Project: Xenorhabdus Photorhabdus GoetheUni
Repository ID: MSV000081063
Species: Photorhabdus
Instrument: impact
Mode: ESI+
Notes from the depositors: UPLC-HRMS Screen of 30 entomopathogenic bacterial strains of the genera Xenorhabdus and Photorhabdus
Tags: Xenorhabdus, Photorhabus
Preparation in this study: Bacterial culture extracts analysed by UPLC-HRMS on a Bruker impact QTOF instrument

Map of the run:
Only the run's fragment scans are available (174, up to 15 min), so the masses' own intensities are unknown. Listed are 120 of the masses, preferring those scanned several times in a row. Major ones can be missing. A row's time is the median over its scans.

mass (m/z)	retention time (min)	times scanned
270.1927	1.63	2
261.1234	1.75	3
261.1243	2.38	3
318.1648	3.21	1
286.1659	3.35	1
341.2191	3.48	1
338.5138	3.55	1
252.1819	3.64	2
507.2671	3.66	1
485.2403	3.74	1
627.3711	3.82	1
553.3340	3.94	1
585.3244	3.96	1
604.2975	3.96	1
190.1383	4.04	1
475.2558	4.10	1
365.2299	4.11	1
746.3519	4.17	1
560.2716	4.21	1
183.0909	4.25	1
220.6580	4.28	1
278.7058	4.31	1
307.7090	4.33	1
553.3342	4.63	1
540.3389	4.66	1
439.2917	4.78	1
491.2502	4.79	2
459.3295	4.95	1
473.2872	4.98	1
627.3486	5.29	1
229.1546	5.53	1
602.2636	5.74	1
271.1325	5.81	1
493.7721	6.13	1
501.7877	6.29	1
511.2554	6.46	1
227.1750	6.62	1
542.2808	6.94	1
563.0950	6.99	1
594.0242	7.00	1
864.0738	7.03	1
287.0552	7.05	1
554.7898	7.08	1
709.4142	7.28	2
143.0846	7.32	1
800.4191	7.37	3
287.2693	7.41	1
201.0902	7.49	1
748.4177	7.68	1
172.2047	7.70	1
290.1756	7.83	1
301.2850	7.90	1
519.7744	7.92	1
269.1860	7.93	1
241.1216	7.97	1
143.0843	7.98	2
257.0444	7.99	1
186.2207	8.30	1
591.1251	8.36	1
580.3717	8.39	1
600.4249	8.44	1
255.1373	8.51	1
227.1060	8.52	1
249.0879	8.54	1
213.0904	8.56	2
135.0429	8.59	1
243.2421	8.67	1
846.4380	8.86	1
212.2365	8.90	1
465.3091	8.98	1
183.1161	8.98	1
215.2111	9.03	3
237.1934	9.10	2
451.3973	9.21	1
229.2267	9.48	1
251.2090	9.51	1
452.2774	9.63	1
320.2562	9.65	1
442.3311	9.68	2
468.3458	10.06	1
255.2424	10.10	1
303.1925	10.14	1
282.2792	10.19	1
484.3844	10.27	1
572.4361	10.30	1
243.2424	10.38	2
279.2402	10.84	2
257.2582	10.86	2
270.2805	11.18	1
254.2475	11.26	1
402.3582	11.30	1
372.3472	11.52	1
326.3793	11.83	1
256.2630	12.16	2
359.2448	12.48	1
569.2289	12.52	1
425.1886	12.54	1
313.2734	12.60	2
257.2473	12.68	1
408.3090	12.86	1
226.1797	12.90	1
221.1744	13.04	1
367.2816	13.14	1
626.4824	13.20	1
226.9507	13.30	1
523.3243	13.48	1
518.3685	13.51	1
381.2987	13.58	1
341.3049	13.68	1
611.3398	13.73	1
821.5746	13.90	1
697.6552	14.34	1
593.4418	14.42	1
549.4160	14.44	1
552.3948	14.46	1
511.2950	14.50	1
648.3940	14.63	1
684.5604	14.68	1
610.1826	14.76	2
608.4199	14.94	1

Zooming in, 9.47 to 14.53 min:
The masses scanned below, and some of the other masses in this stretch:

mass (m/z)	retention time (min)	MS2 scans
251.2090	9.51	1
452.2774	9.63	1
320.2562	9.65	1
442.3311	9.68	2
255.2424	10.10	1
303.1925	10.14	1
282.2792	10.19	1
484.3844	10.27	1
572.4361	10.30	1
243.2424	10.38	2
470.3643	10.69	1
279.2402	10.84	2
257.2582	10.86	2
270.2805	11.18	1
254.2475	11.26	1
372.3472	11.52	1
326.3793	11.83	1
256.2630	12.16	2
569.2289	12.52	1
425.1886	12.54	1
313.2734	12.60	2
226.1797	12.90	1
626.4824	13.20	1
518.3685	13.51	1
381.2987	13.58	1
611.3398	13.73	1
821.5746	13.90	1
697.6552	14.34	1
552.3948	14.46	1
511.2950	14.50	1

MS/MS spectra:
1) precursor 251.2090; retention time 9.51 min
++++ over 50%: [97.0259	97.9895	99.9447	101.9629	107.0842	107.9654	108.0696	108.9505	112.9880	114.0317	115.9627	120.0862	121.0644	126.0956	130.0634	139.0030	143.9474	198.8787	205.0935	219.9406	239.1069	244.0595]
Ion formula C13H28N2NaO+; adduct and structure open. Another ion of the same compound would help confirm this. Some main peaks are unassigned, so the spectrum may be mixed.

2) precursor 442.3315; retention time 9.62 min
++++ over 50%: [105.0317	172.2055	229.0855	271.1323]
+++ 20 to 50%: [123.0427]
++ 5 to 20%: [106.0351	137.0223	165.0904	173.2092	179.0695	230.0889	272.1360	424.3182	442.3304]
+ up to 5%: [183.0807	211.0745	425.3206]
Fragments with one fitting formula: 172.2055 C11H26N+. Formula candidates: C28H44NO3+, score 0.81. The first would be C28H43NO3 as [M+H]+.

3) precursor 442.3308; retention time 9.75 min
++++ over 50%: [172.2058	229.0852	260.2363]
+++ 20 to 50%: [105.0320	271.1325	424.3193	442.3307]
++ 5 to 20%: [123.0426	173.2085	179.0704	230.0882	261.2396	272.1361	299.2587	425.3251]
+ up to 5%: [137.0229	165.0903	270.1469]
Losses from the precursor: H2O to 424.3193. Formula candidates: C28H44NO3+, score 0.86. The first would be C28H43NO3 as [M+H]+. If C28H44NO3+: fragments: 229.0852 C14H13O3+, 172.2058 C11H26N+.

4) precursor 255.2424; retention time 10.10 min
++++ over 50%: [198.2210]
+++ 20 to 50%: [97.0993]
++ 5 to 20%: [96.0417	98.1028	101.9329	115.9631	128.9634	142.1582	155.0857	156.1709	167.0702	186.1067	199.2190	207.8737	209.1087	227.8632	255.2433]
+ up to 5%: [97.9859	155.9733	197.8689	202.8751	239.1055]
Fragments with one fitting formula: 142.1582 C9H20N+, 97.0993 C7H13+. Formula candidates: C15H31N2O+, score 0.23.

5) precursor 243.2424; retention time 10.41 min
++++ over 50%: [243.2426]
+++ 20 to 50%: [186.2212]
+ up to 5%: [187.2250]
Formula candidates: C14H31N2O+, score 0.56. The first would be C14H30N2O as [M+H]+.

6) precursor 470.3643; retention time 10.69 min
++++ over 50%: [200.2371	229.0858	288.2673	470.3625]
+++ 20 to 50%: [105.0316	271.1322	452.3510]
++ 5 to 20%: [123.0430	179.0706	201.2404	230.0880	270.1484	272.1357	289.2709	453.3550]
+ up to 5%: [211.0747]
Losses from the precursor: H2O to 452.3510. Formula candidates: C27H52NO3S+, score 0.56; C30H48NO3+, score 0.37. The first would be C27H51NO3S as [M+H]+. If C27H52NO3S+: assigned ions: 452.3510 C27H50NO2S+, 271.1322 C14H23O3S+, 200.2371 C13H30N+.

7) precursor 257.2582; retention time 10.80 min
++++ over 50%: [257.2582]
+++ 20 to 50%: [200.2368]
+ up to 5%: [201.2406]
C15H33N2O+; most likely C15H32N2O as [M+H]+. No structure assigned. A better scan would help confirm this.

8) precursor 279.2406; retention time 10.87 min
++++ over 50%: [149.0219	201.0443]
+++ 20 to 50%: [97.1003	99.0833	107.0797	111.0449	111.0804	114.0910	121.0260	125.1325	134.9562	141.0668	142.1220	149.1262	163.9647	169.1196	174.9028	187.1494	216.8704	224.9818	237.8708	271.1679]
Comes out with scan 7, and together they fit one molecule, C15H32N2O, as [M+H]+ there and [M+Na]+ here. So this ion is probably C15H32N2NaO+.

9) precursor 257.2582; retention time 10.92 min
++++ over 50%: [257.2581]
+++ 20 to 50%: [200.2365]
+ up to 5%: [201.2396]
C15H33N2O+; most likely C15H32N2O as [M+H]+. No structure assigned. A better scan would help confirm this.

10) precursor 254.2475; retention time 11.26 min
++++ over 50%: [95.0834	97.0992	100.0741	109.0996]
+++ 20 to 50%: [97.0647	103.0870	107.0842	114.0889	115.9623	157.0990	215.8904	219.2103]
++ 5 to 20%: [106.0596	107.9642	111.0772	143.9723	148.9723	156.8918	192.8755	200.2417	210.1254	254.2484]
Losses from the precursor: H2O + NH3 to 219.2103. Ion formula probably C16H32NO+. Some main peaks are unassigned, so the spectrum may be mixed.

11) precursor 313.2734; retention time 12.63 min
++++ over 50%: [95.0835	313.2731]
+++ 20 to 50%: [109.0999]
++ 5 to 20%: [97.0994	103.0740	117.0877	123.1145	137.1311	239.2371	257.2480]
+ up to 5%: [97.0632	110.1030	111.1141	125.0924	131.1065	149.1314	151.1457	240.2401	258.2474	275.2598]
Probably MG 16:0, C19H38O4, as [M+H-H2O]+.

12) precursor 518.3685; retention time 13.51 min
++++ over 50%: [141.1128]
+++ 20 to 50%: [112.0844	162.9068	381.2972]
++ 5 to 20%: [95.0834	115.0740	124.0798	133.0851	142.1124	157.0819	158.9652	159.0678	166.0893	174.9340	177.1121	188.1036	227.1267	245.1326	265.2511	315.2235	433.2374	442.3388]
Ion formula probably C27H52NO8+. A better scan would help confirm this.

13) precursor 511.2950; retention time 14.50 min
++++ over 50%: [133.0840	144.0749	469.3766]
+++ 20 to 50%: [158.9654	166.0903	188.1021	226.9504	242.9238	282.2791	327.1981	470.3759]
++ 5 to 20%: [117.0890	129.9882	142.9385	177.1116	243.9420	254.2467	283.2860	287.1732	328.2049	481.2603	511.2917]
Ion formula probably C29H45NaO4P+. Another ion of the same compound would help confirm this.

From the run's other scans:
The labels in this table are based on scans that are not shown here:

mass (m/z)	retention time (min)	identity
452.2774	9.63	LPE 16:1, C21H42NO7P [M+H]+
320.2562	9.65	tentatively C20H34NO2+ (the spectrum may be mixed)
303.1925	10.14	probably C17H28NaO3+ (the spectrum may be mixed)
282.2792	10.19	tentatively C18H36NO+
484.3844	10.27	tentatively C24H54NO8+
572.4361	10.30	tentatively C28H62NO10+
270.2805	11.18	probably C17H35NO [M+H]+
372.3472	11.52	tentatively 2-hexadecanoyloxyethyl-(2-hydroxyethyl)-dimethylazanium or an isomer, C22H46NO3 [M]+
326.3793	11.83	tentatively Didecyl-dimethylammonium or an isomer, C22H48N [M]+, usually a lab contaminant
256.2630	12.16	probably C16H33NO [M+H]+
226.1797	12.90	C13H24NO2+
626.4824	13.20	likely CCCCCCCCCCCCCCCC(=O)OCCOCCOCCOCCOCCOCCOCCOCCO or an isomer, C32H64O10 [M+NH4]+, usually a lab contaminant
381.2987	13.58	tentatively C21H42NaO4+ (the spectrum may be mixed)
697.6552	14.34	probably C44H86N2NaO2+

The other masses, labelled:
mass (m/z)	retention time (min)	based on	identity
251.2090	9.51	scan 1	probably C13H28N2NaO+ (the spectrum may be mixed)
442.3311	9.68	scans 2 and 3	unknown
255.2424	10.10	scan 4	unknown
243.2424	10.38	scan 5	unknown
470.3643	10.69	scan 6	unknown
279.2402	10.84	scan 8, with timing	probably [M+Na]+ of the molecule that gives 257.2582 (C15H32N2O)
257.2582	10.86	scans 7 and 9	probably C15H32N2O [M+H]+
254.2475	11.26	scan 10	tentatively C16H32NO+ (the spectrum may be mixed)
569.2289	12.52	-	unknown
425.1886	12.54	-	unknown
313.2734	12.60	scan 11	likely MG 16:0, C19H38O4 [M+H-H2O]+
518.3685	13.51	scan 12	tentatively C27H52NO8+
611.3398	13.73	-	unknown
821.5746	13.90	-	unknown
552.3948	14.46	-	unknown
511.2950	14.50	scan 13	tentatively C29H45NaO4P+

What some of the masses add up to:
- At 10.86 min, 2 masses probably come from one molecule, C15H32N2O: 257.2582 [M+H]+ and 279.2402 [M+Na]+.